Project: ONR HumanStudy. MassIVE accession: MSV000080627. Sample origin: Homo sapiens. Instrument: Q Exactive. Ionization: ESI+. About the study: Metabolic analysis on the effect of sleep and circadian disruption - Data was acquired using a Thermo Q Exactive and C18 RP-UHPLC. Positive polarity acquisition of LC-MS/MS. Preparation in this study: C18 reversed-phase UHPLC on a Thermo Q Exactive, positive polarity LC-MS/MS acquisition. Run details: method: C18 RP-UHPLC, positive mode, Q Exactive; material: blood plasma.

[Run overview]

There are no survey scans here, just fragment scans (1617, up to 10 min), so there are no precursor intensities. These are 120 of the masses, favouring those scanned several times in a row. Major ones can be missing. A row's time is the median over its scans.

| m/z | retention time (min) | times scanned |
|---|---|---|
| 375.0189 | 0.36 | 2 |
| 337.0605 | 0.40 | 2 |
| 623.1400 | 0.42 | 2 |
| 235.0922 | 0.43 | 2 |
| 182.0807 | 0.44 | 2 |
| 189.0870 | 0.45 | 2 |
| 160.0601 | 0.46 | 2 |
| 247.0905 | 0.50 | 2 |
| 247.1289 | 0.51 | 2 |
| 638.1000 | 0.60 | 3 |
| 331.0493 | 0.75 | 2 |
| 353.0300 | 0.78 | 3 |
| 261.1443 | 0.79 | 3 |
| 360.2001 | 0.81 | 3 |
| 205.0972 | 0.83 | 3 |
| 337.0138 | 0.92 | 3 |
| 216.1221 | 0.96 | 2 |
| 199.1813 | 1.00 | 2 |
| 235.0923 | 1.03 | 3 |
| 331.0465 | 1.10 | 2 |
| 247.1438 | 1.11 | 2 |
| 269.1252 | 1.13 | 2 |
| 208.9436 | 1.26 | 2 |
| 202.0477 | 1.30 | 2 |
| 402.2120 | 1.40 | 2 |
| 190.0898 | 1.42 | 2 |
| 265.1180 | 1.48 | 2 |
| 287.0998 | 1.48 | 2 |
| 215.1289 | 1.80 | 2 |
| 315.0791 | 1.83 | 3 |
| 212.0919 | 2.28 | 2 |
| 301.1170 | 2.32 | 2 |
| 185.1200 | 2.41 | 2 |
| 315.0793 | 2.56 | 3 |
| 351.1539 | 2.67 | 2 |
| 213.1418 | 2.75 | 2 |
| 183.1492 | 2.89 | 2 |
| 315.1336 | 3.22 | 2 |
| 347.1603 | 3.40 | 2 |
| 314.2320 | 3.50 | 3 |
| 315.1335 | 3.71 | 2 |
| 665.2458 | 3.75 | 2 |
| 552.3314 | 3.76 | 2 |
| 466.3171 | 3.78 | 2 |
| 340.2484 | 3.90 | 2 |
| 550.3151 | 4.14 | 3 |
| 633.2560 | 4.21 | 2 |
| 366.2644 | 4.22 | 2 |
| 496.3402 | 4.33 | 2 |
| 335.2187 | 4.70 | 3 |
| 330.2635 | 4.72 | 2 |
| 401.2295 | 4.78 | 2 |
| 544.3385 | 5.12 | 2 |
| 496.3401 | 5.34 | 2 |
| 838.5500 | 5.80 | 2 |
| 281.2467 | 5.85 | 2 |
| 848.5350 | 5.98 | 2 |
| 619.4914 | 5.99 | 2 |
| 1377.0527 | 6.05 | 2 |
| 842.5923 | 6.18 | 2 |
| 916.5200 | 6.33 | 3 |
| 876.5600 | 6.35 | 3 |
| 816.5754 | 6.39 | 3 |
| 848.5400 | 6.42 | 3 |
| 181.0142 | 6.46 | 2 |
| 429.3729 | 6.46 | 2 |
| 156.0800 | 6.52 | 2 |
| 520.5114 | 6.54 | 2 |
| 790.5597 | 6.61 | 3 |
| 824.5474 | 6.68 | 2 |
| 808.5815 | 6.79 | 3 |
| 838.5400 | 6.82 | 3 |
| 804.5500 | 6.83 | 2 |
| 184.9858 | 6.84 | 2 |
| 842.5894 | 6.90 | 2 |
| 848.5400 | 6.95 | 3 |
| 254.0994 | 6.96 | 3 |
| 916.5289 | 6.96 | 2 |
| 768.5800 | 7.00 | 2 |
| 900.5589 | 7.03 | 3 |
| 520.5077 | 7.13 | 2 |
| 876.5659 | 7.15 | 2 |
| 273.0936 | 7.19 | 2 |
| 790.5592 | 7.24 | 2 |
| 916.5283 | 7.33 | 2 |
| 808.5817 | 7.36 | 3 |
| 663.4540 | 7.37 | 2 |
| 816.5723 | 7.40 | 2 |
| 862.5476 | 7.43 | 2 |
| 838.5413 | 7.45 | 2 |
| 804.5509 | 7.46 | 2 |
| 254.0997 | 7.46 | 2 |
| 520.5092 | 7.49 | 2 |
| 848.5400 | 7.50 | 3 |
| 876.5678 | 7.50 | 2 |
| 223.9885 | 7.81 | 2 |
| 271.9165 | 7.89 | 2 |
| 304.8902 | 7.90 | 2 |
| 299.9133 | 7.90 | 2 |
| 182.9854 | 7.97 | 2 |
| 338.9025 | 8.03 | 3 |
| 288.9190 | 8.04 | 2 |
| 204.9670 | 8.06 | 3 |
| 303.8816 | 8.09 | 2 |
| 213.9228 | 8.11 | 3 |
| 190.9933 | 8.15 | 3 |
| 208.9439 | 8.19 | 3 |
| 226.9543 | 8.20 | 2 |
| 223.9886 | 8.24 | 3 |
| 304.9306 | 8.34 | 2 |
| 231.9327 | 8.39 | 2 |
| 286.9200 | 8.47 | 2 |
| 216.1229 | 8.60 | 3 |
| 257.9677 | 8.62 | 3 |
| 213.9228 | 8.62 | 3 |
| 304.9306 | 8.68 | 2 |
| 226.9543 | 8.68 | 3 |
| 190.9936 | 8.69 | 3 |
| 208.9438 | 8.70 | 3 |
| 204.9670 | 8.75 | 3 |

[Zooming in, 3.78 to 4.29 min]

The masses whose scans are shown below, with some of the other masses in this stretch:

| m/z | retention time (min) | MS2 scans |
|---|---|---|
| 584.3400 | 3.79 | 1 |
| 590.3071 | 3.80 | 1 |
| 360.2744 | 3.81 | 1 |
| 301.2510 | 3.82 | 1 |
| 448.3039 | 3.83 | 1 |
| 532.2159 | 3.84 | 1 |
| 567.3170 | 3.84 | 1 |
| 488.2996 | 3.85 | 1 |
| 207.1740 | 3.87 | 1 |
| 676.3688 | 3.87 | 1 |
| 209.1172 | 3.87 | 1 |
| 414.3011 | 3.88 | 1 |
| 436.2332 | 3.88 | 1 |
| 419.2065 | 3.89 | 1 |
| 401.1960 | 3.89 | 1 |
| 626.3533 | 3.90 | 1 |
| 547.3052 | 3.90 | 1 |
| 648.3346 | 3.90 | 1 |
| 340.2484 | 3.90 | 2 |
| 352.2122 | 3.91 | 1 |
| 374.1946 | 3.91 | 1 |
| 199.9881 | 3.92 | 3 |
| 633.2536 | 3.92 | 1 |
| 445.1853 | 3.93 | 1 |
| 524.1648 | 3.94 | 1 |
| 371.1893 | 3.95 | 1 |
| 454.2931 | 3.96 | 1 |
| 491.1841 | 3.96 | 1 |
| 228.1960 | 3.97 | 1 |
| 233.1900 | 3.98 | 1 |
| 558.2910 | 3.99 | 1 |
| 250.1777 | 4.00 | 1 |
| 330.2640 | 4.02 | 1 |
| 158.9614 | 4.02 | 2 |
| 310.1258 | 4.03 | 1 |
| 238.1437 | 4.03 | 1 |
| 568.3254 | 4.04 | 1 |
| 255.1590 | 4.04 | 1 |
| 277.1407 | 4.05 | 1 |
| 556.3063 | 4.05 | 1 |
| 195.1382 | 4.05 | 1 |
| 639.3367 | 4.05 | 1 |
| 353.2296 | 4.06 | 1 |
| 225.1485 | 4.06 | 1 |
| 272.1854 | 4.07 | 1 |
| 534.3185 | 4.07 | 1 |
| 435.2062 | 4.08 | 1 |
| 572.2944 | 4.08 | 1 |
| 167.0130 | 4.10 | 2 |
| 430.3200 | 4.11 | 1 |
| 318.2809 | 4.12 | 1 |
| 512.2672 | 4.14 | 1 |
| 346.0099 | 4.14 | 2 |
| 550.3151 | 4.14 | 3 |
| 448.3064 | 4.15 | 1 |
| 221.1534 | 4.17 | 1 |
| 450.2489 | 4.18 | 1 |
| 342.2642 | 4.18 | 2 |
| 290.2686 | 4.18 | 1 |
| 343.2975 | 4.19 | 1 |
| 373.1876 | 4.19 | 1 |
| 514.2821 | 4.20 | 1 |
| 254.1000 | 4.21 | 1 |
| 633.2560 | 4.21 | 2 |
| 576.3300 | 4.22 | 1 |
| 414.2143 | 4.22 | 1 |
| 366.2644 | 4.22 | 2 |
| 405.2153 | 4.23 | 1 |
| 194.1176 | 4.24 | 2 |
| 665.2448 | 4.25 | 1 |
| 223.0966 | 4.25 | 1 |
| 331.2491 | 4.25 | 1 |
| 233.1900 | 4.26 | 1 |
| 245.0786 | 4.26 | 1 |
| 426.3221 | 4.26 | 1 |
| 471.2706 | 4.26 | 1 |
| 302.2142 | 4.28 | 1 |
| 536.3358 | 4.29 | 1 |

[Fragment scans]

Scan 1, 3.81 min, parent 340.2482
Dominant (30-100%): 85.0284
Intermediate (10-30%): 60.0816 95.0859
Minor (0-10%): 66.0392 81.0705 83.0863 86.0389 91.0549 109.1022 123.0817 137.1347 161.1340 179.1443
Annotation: Likely the lipid CAR 12:2 (C19H33NO4, [M+H]+).
Peaks: 95.0859: C7H11+; 91.0549: C7H7+; 85.0284: C4H5O2+; 83.0863: C6H11+; 81.0705: C6H9+; 60.0816: C3H10N+

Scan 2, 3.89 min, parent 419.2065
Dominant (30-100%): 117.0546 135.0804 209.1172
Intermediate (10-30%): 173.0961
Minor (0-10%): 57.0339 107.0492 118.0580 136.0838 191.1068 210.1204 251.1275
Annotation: Ion C23H31O7+, likely [M+H]+ of C23H30O7; structure open. Class: Benzene and substituted derivatives.
Possible structures for C23H30O7 [M+H]+ (probability): 14% CC(=O)OCC(O)COc1ccc(C(C)(C)c2ccc(OCC(O)CO)cc2)cc1 (in silico); 5% CC(=O)OC(CO)COc1ccc(C(C)(C)c2ccc(OCC(O)CO)cc2)cc1 (in silico); 81% something else
Peaks: 251.1275: C14H19O4+; 209.1172: C12H17O3+; 191.1068: C12H15O2+; 173.0961: C12H13O+; 135.0804: C9H11O+; 117.0546: C5H9O3+; 57.0339: C3H5O+

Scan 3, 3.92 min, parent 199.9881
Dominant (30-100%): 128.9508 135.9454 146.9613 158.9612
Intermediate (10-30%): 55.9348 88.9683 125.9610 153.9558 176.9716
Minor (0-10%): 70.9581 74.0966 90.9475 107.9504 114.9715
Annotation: Reads as inorganic or metal-containing ion.

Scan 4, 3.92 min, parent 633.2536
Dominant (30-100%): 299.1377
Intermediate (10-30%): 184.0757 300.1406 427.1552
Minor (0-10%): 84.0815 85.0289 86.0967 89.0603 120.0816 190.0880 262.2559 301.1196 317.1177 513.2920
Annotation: Ion formula probably C33H37N4O9+. This spectrum alone may not be enough to confirm it.
Peaks: 427.1552: C27H23O5+; 317.1177: C21H17O3+; 301.1196: C16H17N2O4+; 299.1377: C17H19N2O3+; 184.0757: C12H10NO+; 120.0816: C8H10N+; 86.0967: C5H12N+; 85.0289: C4H5O2+; 84.0815: C5H10N+

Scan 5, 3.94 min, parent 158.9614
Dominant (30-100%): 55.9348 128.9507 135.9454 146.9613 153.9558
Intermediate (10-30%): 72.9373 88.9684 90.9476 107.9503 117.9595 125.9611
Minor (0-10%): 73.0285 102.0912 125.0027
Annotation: Reads as salt cluster ion.

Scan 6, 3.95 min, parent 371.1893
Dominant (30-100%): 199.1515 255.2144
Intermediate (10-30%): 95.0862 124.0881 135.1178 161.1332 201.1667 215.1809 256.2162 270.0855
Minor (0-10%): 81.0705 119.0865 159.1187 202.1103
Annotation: Tentatively epiandrosterone sulfate, CC12CCC3C(CCC4CC(OS(=O)(=O)O)CCC43C)C1CCC2=O or a related isomer (C19H30O5S, [M+H]+).
Possible structures for C19H30O5S [M+H]+ (probability): 40% epiandrosterone sulfate, CC12CCC3C(CCC4CC(OS(=O)(=O)O)CCC43C)C1CCC2=O; 15% 4-androsten-3beta,17beta-diol 17-sulfate, CC12CCC(O)C=C1CCC1C2CCC2(C)C(OS(=O)(=O)O)CCC12; 8% CC12CCC3C(CCC4=CCCCC43C)C1C(O)(OS(=O)(=O)O)CC2; 4% CC12CCCCC1=CCC1C2CCC2(C(O)OS(=O)(=O)O)CCCC12; 33% something else
Peaks: 255.2144: C16H31S+; 201.1667: C12H25S+; 199.1515: C12H23S+; 161.1332: C12H17+; 135.1178: C10H15+; 119.0865: C9H11+; 95.0862: C7H11+; 81.0705: C6H9+

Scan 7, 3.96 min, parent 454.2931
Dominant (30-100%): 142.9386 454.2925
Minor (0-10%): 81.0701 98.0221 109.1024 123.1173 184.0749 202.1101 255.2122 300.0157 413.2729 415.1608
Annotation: Composition C26H41NNaO4+; not identified further. Another ion of the same compound would help confirm this.

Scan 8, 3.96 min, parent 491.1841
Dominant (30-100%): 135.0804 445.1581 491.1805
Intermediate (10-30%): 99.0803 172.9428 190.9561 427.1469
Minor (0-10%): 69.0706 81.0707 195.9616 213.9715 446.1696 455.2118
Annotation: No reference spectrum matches. No confident formula. Low-mass fragments fit 81.0707 C6H9+, 69.0706 C5H9+.

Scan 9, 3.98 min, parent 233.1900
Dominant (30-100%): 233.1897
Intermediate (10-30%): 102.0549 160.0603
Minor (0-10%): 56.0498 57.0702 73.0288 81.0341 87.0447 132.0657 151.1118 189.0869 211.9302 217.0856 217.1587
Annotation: Ion formula probably C16H25O+. This spectrum alone may not be enough to confirm it.

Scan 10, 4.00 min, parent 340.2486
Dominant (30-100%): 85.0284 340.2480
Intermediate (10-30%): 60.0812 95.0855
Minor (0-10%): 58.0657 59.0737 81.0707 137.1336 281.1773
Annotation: Level 3: CAR 12:2 | C19H33NO4 | [M+H]+.
Peaks: 340.2480: C19H34NO4+ precursor; 95.0855: C7H11+; 85.0284: C4H5O2+; 81.0707: C6H9+; 60.0812: C3H10N+

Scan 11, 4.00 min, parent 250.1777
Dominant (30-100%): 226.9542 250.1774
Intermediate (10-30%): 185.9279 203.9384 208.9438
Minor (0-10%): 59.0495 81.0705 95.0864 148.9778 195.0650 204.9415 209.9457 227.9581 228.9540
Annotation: Composition C13H25NNaO2+; not identified further. Another ion of the same compound would help confirm this. Some main peaks are unassigned, so the spectrum may be mixed.

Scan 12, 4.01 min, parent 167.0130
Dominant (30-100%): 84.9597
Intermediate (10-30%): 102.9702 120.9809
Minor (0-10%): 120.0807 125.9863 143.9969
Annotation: Reads as inorganic or metal-containing ion.

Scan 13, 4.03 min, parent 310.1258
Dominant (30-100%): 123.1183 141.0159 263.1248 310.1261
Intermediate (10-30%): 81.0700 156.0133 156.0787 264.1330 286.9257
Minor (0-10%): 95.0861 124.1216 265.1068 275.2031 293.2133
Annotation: Ion formula probably C13H21NNaO6+.

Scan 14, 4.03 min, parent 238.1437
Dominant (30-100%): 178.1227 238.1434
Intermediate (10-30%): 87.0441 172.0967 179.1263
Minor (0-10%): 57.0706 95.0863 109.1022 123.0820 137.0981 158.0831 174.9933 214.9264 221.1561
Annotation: Ion C13H20NO3+, likely [M+H]+ of C13H19NO3; structure open.
Possible structures for C13H19NO3 [M+H]+ (probability): 10% CC(=O)OCCN1C2C=CC1C(C)C(=O)C2C; 90% something else
Peaks: 238.1434: C13H20NO3+ precursor; 178.1227: C11H16NO+; 172.0967: C8H14NO3+; 95.0863: C7H11+; 87.0441: C4H7O2+; 57.0706: C4H9+

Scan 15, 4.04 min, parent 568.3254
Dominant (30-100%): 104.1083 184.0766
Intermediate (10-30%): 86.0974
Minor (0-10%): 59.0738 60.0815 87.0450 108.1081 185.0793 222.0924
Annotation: A weak lead: PC 18:1;O2, C26H50NO10P, [M+H]+.
Peaks: 184.0766: C12H10NO+; 87.0450: C4H7O2+; 86.0974: C5H12N+

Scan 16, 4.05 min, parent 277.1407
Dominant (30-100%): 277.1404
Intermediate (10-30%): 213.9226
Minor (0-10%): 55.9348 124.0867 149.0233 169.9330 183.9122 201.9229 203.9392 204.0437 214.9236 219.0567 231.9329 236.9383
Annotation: Ion formula probably C14H22NaO4+. Another ion of the same compound would help confirm this.

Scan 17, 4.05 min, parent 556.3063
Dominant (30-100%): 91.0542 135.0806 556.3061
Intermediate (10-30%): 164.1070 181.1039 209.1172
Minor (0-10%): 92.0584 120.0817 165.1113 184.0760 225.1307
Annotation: Composition C35H42NO5+; not identified further. Class: Benzene and substituted derivatives.
Peaks: 556.3061: C35H42NO5+ precursor; 209.1172: C12H17O3+; 184.0760: C12H10NO+; 164.1070: C10H14NO+; 135.0806: C9H11O+; 120.0817: C8H10N+; 91.0542: C7H7+

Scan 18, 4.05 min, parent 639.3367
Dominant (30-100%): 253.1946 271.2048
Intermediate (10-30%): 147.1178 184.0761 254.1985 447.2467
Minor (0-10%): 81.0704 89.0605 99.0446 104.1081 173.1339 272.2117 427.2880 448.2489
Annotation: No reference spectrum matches. No confident formula. Low-mass fragments fit 147.1178 C11H15+, 99.0446 C5H7O2+, 89.0605 C4H9O2+, 81.0704 C6H9+.

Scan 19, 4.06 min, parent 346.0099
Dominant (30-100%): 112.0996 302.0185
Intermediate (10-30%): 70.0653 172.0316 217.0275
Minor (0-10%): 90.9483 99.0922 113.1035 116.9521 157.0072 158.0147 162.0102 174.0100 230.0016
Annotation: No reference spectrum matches. No confident formula. Mass differences fit CO2 to 302.0185. Low-mass fragments fit 99.0922 C5H11N2+, 70.0653 C4H8N+. Commonly read as 70.0653 (proline immonium), though other structures fit.

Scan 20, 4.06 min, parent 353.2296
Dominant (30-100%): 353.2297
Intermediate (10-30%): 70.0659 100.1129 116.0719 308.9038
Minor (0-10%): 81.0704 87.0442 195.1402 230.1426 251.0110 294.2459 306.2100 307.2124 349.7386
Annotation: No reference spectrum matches. No confident formula. Low-mass fragments fit 100.1129 C6H14N+, 87.0442 C4H7O2+, 81.0704 C6H9+, 70.0659 C4H8N+. Commonly read as 70.0659 (proline immonium), though other structures fit.

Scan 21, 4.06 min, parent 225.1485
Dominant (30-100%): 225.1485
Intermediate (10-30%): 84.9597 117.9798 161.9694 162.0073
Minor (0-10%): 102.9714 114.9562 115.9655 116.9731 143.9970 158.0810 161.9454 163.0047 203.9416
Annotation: Composition C13H21O3+; not identified further. A better scan would help confirm this.

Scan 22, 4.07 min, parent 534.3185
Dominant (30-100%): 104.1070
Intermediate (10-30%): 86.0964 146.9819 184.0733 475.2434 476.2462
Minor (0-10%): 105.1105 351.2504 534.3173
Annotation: A weak lead: LPC 16:0;O, C24H50NO8P, [M+Na]+.
Peaks: 534.3173: C24H50NNaO8P+ precursor; 475.2434: C21H41NaO8P+; 351.2504: C19H36NaO4+; 146.9819: C2H5NaO4P+; 104.1070: C5H14NO+; 86.0964: C5H12N+

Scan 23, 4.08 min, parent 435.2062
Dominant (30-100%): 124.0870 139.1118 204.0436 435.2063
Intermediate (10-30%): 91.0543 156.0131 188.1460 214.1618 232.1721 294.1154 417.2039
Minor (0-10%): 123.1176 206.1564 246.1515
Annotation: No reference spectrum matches. No confident formula. Low-mass fragments fit 123.1176 C9H15+, 91.0543 C7H7+. Commonly read as 91.0543 (benzyl or tropylium), though other structures fit.

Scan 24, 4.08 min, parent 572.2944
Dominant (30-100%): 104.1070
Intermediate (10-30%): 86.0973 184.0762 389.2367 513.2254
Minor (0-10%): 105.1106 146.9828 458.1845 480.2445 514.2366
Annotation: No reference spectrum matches. Formula candidates: C26H48NNaO9P+, score 0.11. Low-mass fragments fit 104.1070 C5H14NO+, 86.0973 C5H12N+. Commonly read as 104.1070 (choline), though other structures fit.

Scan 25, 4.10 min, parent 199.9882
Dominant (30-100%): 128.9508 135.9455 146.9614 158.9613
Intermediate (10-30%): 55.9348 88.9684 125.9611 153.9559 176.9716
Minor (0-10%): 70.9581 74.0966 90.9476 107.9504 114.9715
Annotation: Reads as inorganic or metal-containing ion.

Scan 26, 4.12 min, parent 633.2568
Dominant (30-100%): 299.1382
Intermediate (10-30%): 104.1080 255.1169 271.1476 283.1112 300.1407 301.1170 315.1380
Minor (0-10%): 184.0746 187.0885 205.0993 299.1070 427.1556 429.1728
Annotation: Ion formula probably C33H37N4O9+.
Peaks: 427.1556: C27H23O5+; 301.1170: C16H17N2O4+; 299.1382: C17H19N2O3+; 283.1112: C21H15O+; 271.1476: C21H19+; 255.1169: C20H15+; 104.1080: C5H14NO+

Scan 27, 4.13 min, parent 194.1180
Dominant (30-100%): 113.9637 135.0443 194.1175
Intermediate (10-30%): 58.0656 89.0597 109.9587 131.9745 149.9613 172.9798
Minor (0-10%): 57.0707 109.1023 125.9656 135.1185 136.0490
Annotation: Ion formula probably C11H16NO2+.

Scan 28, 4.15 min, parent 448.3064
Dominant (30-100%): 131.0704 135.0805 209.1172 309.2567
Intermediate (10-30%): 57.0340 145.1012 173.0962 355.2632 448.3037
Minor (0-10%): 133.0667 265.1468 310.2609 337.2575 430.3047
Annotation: Ion formula probably C26H42NO5+.
Peaks: 448.3037: C26H42NO5+ precursor; 355.2632: C24H35O2+; 309.2567: C23H33+; 209.1172: C12H17O3+; 173.0962: C12H13O+; 145.1012: C11H13+; 135.0805: C9H11O+; 131.0704: C6H11O3+; 57.0340: C3H5O+

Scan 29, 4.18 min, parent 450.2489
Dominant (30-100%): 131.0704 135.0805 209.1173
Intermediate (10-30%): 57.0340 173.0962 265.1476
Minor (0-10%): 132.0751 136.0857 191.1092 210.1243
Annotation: Ion C24H36NO7+, likely [M+NH4]+ of C24H32O7; structure open. Class: Benzene and substituted derivatives.
Possible structures for C24H32O7 [M+NH4]+ (probability): 16% CCC(=O)OCC(O)COc1ccc(C(C)(C)c2ccc(OCC(O)CO)cc2)cc1 (in silico); 5% CC(C)(c1ccc(OCC(O)COCC(O)CO)cc1)c1ccc(OCC2CO2)cc1; 79% something else
Peaks: 209.1173: C12H17O3+; 173.0962: C12H13O+; 135.0805: C9H11O+; 131.0704: C6H11O3+; 57.0340: C3H5O+

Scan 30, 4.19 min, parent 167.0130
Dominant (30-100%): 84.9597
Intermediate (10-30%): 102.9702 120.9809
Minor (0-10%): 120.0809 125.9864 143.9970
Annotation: Reads as inorganic or metal-containing ion.

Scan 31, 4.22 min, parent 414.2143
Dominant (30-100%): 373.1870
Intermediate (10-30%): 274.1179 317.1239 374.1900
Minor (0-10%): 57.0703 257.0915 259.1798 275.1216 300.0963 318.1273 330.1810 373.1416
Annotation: Ion formula probably C21H28N5O4+. Another ion of the same compound would help confirm this.
Peaks: 373.1870: C19H25N4O4+; 330.1810: C18H24N3O3+; 317.1239: C15H17N4O4+; 274.1179: C14H16N3O3+; 257.0915: C14H13N2O3+; 57.0703: C4H9+

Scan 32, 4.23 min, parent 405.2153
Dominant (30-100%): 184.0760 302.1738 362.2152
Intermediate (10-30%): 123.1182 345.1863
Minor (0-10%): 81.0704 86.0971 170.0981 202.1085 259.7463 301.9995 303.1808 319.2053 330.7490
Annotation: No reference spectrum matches. No confident formula. Low-mass fragments fit 86.0971 C5H12N+, 81.0704 C6H9+.

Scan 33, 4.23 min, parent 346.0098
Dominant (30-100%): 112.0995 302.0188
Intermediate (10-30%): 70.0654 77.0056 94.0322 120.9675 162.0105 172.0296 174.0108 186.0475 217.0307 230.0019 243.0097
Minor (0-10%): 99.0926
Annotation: Reads as iron adduct ion (FeC10H14N2O8+). A better scan would help confirm this.

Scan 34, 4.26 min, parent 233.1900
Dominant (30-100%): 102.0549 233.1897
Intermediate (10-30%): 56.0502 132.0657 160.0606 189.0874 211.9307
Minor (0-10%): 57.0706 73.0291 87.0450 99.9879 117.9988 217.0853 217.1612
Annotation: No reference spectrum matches. No confident formula. Low-mass fragments fit 57.0706 C4H9+.

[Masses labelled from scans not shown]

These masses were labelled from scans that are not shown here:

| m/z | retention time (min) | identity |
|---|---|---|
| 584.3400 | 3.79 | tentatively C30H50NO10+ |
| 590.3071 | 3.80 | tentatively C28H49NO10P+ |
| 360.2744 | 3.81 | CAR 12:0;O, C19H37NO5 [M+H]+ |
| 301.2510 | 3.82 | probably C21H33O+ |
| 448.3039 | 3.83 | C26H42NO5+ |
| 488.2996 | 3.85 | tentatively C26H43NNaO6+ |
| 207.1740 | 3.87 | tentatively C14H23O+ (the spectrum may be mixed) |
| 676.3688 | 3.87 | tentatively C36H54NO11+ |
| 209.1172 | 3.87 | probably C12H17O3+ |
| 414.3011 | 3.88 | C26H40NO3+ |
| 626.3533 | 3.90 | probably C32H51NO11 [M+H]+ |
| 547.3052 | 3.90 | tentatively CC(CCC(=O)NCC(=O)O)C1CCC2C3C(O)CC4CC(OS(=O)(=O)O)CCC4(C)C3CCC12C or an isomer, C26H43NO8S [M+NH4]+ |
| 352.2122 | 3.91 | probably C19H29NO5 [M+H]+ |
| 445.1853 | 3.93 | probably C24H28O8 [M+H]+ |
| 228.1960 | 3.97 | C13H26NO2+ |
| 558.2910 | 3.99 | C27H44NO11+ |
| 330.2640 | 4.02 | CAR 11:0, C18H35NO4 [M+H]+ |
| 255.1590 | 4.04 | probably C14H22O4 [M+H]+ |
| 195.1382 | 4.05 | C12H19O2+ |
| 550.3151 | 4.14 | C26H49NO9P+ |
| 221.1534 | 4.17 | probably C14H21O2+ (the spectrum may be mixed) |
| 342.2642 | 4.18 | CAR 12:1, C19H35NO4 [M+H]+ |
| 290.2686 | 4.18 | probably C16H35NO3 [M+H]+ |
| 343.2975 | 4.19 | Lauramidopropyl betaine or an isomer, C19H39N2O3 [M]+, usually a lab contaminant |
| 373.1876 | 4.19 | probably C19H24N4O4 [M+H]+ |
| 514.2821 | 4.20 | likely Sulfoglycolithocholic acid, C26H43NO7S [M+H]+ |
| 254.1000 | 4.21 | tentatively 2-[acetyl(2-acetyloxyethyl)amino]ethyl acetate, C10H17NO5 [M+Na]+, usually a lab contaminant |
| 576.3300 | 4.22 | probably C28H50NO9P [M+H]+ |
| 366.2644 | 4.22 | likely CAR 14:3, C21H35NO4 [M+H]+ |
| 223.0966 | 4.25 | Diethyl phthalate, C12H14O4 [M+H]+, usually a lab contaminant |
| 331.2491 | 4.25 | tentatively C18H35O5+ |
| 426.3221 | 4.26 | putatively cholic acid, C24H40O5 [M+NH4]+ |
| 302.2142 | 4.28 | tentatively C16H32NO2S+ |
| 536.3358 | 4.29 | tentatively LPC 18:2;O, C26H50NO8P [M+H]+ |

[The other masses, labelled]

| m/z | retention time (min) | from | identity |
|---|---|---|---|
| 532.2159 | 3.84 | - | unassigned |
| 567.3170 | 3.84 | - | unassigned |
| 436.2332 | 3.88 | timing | probably [M+NH4]+ of the molecule that gives 419.2065 (C23H30O7) |
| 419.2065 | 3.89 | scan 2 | probably C23H30O7 [M+H]+ |
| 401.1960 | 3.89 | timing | probably [M+H-H2O]+ of the molecule that gives 419.2065 (C23H30O7) |
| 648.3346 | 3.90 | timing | probably [M+Na]+ of the molecule that gives 626.3533 (C32H51NO11) |
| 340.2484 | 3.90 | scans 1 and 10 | likely CAR 12:2, C19H33NO4 [M+H]+ |
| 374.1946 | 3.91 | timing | probably [M+Na]+ of the molecule that gives 352.2122 (C19H29NO5) |
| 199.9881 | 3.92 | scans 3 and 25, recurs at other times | probably an inorganic or metal-containing ion (perhaps background, or a peak's tail) |
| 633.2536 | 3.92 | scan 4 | tentatively C33H37N4O9+ |
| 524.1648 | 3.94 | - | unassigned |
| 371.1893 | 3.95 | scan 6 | tentatively epiandrosterone sulfate or an isomer, C19H30O5S [M+H]+ |
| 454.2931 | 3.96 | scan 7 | probably C26H41NNaO4+ |
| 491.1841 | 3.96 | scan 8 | unassigned |
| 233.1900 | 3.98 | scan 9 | tentatively C16H25O+ |
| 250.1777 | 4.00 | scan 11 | probably C13H25NNaO2+ (the spectrum may be mixed) |
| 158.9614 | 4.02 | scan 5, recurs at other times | probably a salt cluster ion (perhaps background, or a peak's tail) |
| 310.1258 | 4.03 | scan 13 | tentatively C13H21NNaO6+ |
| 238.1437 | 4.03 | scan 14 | probably C13H19NO3 [M+H]+ |
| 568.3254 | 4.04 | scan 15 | tentatively PC 18:1;O2, C26H50NO10P [M+H]+ |
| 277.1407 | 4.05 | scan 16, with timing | probably [M+Na]+ of the molecule that gives 255.1590 (C14H22O4) |
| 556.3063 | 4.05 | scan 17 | C35H42NO5+ |
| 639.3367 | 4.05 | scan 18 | unassigned |
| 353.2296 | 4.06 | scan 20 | unassigned |
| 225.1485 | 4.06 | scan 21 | probably C13H21O3+ |
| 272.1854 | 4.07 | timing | probably [M+NH4]+ of the molecule that gives 255.1590 (C14H22O4) |
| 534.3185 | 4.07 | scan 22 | tentatively LPC 16:0;O, C24H50NO8P [M+Na]+ |
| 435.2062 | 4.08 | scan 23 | unassigned |
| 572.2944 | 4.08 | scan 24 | unassigned |
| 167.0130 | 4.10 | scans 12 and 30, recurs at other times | probably an inorganic or metal-containing ion (perhaps background, or a peak's tail) |
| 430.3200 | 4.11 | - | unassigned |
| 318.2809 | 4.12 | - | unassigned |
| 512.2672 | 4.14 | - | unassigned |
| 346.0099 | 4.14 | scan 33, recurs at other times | probably an iron adduct ion (perhaps background, or a peak's tail) |
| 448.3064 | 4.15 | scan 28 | tentatively C26H42NO5+ |
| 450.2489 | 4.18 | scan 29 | probably C24H32O7 [M+NH4]+ |
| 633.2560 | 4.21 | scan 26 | tentatively C33H37N4O9+ |
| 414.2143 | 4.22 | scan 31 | tentatively C21H28N5O4+ |
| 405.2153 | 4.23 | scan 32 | unassigned |
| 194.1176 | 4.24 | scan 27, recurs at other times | tentatively C11H16NO2+ (perhaps background, or a peak's tail) |
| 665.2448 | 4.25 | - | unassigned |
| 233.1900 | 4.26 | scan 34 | unassigned |
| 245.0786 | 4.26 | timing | probably [M+Na]+ of the molecule that gives 223.0966 (Diethyl phthalate), usually a lab contaminant |
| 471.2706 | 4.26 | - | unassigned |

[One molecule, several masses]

- At 3.89 min, 3 masses probably come from one molecule, C23H30O7: 419.2065 [M+H]+, 436.2332 [M+NH4]+ and 401.1960 [M+H-H2O]+.
- At 3.90 min, 2 masses probably come from one molecule, C32H51NO11: 626.3533 [M+H]+ and 648.3346 [M+Na]+.
- At 3.91 min, 2 masses probably come from one molecule, C19H29NO5: 352.2122 [M+H]+ and 374.1946 [M+Na]+.
- At 4.04 min, 3 masses probably come from one molecule, C14H22O4: 255.1590 [M+H]+, 277.1407 [M+Na]+ and 272.1854 [M+NH4]+.
- At 4.25 min, 2 masses probably come from one molecule, Diethyl phthalate (C12H14O4), usually a lab contaminant: 223.0966 [M+H]+ and 245.0786 [M+Na]+.